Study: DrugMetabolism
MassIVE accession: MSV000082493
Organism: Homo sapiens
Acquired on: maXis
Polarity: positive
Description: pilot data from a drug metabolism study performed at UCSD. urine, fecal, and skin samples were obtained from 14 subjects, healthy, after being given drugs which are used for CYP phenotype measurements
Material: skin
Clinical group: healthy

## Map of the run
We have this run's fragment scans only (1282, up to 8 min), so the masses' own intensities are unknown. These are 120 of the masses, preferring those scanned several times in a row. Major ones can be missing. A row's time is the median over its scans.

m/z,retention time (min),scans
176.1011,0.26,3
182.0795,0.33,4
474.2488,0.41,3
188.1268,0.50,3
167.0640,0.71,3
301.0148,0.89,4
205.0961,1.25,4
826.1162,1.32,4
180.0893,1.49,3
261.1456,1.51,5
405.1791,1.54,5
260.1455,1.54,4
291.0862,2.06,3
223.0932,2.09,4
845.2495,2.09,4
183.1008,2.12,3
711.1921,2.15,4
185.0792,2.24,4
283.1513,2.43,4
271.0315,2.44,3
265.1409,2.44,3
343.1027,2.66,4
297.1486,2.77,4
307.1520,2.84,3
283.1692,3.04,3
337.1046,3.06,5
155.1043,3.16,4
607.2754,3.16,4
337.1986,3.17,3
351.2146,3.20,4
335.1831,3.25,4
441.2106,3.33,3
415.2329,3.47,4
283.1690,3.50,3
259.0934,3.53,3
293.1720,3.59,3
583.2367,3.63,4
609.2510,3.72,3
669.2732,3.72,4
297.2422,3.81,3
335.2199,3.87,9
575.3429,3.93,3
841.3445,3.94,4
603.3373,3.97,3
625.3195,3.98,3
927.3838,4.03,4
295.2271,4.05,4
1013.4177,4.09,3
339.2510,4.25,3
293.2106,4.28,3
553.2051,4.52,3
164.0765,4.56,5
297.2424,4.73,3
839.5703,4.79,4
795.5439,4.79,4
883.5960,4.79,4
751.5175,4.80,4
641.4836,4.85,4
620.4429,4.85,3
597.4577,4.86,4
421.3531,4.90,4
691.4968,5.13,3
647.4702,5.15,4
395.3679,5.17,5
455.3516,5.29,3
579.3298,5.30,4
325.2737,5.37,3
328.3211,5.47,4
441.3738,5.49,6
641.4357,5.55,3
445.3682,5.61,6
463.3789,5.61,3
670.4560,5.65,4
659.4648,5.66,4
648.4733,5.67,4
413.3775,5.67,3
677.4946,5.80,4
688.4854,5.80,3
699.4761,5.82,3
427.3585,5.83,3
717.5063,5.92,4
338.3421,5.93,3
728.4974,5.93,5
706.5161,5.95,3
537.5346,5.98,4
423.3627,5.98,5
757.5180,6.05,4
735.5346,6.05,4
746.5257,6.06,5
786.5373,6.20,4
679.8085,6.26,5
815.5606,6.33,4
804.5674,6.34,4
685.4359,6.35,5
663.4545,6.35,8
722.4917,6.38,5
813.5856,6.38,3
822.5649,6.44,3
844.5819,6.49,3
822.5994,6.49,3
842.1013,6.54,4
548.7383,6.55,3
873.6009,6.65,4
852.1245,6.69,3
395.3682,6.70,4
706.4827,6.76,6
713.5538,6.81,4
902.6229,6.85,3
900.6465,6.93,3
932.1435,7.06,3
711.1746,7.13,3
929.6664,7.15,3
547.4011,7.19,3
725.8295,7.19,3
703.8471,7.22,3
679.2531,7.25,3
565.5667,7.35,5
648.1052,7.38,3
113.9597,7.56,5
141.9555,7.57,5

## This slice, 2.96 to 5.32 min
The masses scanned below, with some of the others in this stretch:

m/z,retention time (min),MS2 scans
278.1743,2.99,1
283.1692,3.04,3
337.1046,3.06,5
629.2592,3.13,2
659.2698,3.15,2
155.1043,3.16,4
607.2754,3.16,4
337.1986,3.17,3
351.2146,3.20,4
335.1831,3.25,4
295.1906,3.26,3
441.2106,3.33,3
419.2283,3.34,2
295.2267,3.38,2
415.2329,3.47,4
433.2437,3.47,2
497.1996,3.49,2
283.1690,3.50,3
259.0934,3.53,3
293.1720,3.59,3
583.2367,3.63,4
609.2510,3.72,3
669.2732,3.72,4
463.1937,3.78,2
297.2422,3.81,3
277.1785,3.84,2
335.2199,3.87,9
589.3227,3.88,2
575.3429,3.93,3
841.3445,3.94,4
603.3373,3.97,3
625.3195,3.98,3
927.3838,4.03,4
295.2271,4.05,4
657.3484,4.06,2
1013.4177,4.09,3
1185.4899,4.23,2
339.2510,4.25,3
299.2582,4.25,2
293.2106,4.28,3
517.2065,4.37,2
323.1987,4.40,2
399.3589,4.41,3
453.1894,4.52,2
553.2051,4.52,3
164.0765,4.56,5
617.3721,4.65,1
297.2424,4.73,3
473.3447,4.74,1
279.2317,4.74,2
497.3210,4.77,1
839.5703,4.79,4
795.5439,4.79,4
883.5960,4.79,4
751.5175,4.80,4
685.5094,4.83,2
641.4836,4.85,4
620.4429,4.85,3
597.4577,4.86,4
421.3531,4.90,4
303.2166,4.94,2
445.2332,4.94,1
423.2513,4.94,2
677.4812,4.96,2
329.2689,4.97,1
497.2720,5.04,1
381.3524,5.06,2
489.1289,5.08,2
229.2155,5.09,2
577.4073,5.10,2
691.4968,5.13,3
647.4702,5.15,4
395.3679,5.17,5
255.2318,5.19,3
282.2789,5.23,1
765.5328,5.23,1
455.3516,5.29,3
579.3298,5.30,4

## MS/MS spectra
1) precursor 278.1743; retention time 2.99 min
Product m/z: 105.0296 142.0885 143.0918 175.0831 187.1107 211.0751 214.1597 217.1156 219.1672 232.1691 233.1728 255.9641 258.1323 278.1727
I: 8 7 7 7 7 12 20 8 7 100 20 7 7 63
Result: Precursor loses CH2O2 to 232.1691, CH2O2 + H2O to 214.1597. Fragments: 232.1691 C15H22NO+, 214.1597 C15H20N+, 187.1107 C13H15O+. Likely formula C16H23NO3 ([M+H]+, ion C16H24NO3+). Confidence 0.82.

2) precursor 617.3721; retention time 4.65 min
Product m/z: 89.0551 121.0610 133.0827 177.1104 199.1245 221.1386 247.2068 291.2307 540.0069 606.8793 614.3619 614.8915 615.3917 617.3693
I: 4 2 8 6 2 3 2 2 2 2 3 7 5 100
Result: Best ion formula, uncertain: C28H57O14+. A better scan would help confirm this.

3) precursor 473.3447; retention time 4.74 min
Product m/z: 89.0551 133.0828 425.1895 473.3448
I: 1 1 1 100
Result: Best ion formula, uncertain: C26H49O7+. A better scan would help confirm this.

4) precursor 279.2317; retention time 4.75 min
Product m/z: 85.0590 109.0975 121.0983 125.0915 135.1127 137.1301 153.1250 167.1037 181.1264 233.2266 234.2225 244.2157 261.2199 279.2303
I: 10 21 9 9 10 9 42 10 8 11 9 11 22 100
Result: Precursor loses H2O to 261.2199, CH2O2 to 233.2266. Peaks explained: 261.2199 C18H29O+, 153.1250 C10H17O+. Composition C18H31O2+; not identified further.

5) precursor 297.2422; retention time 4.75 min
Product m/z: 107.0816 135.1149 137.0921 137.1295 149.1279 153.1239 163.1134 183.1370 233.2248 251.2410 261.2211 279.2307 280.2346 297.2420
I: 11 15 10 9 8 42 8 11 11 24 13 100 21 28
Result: Precursor loses H2O to 279.2307, 2 H2O to 261.2211, CH2O2 + H2O to 233.2248. Assigned product ions: 279.2307 C18H31O2+, 261.2211 C18H29O+, 183.1370 C11H19O2+, 135.1149 C10H15+. Likely formula C18H32O3 ([M+H]+, ion C18H33O3+). Confidence 0.84.

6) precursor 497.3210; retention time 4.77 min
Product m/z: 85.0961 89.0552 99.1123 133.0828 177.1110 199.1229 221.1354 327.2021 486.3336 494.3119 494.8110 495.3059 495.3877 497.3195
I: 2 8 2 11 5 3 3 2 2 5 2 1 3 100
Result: No confident match or formula.

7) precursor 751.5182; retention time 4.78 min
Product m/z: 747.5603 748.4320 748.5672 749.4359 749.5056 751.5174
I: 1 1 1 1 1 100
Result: Composition C37H76NaO13+; not identified further. Another ion of the same compound would help confirm this.

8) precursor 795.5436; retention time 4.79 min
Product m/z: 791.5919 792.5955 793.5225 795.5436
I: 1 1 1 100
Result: Best ion formula, uncertain: C39H80NaO14+. Another ion of the same compound would help confirm this.

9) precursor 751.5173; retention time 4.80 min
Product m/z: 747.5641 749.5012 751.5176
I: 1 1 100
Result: Composition C37H76NaO13+; not identified further. Another ion of the same compound would help confirm this.

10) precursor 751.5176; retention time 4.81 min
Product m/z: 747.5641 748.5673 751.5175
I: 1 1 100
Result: Composition C37H76NaO13+; not identified further. Another ion of the same compound would help confirm this.

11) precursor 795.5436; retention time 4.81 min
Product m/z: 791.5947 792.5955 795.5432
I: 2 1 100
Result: Best ion formula, uncertain: C39H80NaO14+. Another ion of the same compound would help confirm this.

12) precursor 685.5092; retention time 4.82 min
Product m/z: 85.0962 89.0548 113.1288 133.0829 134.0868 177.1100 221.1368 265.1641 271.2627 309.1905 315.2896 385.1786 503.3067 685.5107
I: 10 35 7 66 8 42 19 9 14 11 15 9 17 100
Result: Assigned product ions: 503.3067 C22H47O12+, 315.2896 C19H39O3+, 309.1905 C14H29O7+, 271.2627 C17H35O2+, 221.1368 C10H21O5+, 177.1100 C8H17O4+. Composition C35H73O12+; not identified further.

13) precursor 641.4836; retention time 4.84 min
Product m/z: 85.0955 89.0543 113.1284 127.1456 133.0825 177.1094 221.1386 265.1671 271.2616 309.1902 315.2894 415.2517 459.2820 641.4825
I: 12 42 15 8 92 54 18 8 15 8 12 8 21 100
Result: Best ion formula, uncertain: C33H69O11+. A better scan would help confirm this.

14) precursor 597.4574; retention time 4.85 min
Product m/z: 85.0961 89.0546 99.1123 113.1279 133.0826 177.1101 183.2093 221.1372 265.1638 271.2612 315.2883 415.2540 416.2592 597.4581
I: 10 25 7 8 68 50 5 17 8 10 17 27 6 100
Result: Likely formula C31H64O10 ([M+H]+, ion C31H65O10+). Confidence 0.85. Class: Organooxygen compounds.
Candidates for C31H64O10 [M+H]+, with the chance of each:
CCCCCCCCCCCCCOCCOCCOCCOCCOCCOCCOCCOCCOCCO, p=35%
CCCCCCCCCCC(C)COCCOCCOCCOCCOCCOCCOCCOCCOCCO, p=4%
CC(C)CCCCCCCCCCOCCOCCOCCOCCOCCOCCOCCOCCOCCO, p=4%
CCCCCCCC(CCCCC)OCCOCCOCCOCCOCCOCCOCCOCCOCCO, p=3%
none of these, p=54%

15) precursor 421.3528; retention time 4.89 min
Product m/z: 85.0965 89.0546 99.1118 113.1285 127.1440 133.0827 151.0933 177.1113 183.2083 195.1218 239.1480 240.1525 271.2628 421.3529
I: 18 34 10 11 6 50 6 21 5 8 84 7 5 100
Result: Composition C23H49O6+; not identified further. A better scan would help confirm this.

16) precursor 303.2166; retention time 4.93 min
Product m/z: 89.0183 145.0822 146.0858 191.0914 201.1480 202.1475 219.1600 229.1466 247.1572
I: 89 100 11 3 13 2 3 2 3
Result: Composition C16H31O5+; not identified further. A better scan would help confirm this. Much of the strong signal is not assigned to this ion.

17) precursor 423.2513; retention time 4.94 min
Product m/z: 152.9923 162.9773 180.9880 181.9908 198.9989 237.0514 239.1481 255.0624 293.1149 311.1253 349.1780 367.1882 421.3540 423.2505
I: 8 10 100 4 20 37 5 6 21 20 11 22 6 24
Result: Precursor loses C4H8 to 367.1882. Assigned product ions: 367.1882 C16H32O7P+, 237.0514 C8H14O6P+, 180.9880 C4H6O6P+. [M+H]+ of C20H39O7P, probably dibutyl 2-dibutoxyphosphorylbutanedioate, CCCCOC(=O)CC(C(=O)OCCCC)P(=O)(OCCCC)OCCCC. Confidence 0.76.
Candidates for C20H39O7P [M+H]+, with the chance of each:
dibutyl 2-dibutoxyphosphorylbutanedioate, CCCCOC(=O)CC(C(=O)OCCCC)P(=O)(OCCCC)OCCCC, p=76%
none of these, p=24%

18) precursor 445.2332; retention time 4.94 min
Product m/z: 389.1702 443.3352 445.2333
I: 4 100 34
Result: Appears at about the same time as scan 17, and the two masses fit one molecule, C20H39O7P, as [M+H]+ there and [M+Na]+ here. The ion is then C20H39NaO7P+.

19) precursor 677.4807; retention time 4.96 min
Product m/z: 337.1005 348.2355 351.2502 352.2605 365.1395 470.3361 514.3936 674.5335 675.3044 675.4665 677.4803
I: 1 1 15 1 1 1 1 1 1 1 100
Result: Likely formula C34H70O11 ([M+Na]+, ion C34H70NaO11+). Another ion of the same compound would help confirm this. Confidence 0.78.

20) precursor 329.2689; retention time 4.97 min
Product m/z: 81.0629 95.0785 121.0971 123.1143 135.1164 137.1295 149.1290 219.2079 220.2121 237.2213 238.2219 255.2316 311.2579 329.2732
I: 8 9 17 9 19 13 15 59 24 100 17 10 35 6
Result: Precursor loses H2O to 311.2579. Likely formula C19H36O4 ([M+H]+, ion C19H37O4+). A better scan would help confirm this. Confidence 0.75.

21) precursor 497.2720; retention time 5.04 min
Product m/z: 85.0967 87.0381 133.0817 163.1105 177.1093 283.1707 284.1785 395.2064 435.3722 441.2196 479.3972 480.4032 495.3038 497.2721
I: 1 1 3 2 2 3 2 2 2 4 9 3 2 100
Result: Composition C24H42NaO9+; not identified further. Another ion of the same compound would help confirm this.

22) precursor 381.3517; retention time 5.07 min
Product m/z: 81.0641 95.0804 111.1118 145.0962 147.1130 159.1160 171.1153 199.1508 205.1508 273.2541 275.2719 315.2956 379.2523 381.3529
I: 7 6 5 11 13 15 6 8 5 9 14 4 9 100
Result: Best ion formula, uncertain: C28H45+. A better scan would help confirm this.

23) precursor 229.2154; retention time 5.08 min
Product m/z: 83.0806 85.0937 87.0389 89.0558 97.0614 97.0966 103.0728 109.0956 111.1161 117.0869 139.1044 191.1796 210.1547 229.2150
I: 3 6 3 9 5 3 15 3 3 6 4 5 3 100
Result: Composition C14H29O2+; not identified further. A better scan would help confirm this.

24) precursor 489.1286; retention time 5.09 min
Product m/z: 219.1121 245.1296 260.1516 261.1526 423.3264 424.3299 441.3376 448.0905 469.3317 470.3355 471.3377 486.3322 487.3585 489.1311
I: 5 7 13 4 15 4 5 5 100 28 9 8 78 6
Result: Composition C21H22ClN6O6+; not identified further. Much of the strong signal is not assigned to this ion.

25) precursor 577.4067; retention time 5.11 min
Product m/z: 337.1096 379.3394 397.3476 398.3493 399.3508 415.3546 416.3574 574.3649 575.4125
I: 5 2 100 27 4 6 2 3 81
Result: Best ion formula, uncertain: C34H57O7+. A better scan would help confirm this.

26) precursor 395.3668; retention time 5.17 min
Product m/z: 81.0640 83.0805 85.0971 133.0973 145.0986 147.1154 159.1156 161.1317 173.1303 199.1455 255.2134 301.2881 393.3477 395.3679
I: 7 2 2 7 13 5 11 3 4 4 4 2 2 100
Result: Assigned product ions: 199.1455 C15H19+, 173.1303 C13H17+, 159.1156 C12H15+, 147.1154 C11H15+. Best ion formula, uncertain: C29H47+.

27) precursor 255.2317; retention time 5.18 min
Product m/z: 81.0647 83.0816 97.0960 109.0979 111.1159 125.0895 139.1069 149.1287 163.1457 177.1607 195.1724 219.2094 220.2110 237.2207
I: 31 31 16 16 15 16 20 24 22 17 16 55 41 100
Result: Precursor loses H2O to 237.2207, 2 H2O to 219.2094. Assigned ions: 237.2207 C16H29O+, 219.2094 C16H27+, 195.1724 C13H23O+, 111.1159 C8H15+. Composition C16H31O2+; not identified further. Much of the strong signal is not assigned to this ion.

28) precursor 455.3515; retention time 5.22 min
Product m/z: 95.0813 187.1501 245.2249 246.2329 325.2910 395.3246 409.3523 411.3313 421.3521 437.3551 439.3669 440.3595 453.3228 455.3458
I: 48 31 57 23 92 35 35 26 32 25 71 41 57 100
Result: Assigned ions: 325.2910 C24H37+, 245.2249 C18H29+. Best ion formula, uncertain: C30H47O3+. Much of the strong signal is not assigned to this ion.

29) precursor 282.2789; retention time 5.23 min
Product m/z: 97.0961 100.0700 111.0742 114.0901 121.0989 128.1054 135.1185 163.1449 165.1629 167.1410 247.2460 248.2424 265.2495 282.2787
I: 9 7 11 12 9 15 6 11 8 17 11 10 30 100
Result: Precursor loses NH3 to 265.2495. Peaks explained: 265.2495 C18H33O+, 167.1410 C11H19O+, 128.1054 C7H14NO+. Probably FA 18:1 amide, C18H35NO, as [M+H]+.

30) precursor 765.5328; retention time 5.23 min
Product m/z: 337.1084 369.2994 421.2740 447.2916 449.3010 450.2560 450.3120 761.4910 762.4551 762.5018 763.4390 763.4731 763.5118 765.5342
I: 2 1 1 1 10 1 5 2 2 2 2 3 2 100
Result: Best ion formula, uncertain: C38H78NaO13+. Another ion of the same compound would help confirm this.

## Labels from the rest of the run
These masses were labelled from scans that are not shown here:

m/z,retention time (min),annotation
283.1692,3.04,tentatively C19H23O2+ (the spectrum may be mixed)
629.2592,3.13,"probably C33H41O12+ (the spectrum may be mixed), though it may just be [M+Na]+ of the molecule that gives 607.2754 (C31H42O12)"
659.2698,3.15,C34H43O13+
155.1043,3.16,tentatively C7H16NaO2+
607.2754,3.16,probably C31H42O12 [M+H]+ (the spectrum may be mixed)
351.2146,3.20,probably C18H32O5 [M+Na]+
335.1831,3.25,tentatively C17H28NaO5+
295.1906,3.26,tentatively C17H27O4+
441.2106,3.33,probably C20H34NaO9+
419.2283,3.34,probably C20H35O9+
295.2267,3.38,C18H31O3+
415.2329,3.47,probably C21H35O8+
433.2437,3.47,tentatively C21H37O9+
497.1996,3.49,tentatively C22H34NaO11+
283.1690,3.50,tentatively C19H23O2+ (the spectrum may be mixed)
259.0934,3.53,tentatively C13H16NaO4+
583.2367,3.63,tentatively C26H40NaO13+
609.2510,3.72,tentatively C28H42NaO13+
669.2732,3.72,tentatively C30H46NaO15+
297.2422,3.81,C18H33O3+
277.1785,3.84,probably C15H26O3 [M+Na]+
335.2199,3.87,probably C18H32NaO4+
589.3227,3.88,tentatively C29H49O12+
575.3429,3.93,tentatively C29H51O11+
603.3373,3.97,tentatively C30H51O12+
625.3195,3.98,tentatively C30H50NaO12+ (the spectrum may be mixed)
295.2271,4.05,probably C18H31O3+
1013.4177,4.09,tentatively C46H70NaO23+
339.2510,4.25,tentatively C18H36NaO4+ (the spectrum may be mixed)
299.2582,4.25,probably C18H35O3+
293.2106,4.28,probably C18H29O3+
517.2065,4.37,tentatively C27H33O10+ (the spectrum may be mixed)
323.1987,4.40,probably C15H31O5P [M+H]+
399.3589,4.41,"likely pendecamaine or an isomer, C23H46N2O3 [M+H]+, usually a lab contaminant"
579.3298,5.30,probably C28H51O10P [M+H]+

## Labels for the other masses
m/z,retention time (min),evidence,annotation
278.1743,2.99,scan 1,probably C16H23NO3 [M+H]+
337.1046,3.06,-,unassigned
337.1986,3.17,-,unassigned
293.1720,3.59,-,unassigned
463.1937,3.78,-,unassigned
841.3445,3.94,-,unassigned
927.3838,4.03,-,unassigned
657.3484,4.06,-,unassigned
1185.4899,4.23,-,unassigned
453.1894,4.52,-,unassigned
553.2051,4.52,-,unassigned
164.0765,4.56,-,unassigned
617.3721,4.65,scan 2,"tentatively C28H57O14+, in a PEG-type series, so probably a contaminant"
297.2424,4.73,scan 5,probably C18H32O3 [M+H]+
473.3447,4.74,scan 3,tentatively C26H49O7+
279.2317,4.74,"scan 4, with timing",probably [M+H-H2O]+ of the molecule that gives 297.2424 (C18H32O3)
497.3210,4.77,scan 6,unassigned
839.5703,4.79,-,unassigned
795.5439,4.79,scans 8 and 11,tentatively C39H80NaO14+
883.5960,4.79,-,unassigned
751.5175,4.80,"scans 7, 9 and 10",probably C37H76NaO13+
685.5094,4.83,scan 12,probably C35H73O12+
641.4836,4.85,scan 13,tentatively C33H69O11+
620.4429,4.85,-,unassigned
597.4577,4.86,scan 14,probably C31H64O10 [M+H]+
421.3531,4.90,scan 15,probably C23H49O6+
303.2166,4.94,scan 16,probably C16H31O5+ (the spectrum may be mixed)
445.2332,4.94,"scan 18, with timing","probably [M+Na]+ of the molecule that gives 423.2513 (likely dibutyl 2-dibutoxyphosphorylbutanedioate), usually a lab contaminant"
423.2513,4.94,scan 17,"likely dibutyl 2-dibutoxyphosphorylbutanedioate, C20H39O7P [M+H]+, usually a lab contaminant"
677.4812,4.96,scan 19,probably C34H70O11 [M+Na]+
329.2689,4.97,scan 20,probably C19H36O4 [M+H]+
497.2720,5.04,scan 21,probably C24H42NaO9+
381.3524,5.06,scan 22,tentatively C28H45+
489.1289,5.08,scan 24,probably C21H22ClN6O6+ (the spectrum may be mixed)
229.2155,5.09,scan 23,probably C14H29O2+
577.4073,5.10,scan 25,tentatively C34H57O7+
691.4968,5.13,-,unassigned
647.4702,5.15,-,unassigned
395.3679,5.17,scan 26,tentatively C29H47+
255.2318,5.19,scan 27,probably C16H31O2+ (the spectrum may be mixed)
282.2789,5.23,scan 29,"likely FA 18:1 amide, C18H35NO [M+H]+, usually a lab contaminant"
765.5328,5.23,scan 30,tentatively C38H78NaO13+
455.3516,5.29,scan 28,tentatively C30H47O3+ (the spectrum may be mixed)

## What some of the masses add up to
- At 4.73 min, 2 masses probably come from one molecule, C18H32O3: 297.2424 [M+H]+ and 279.2317 [M+H-H2O]+.
- At 4.94 min, 2 masses probably come from one molecule, likely dibutyl 2-dibutoxyphosphorylbutanedioate (C20H39O7P), usually a lab contaminant: 423.2513 [M+H]+ and 445.2332 [M+Na]+.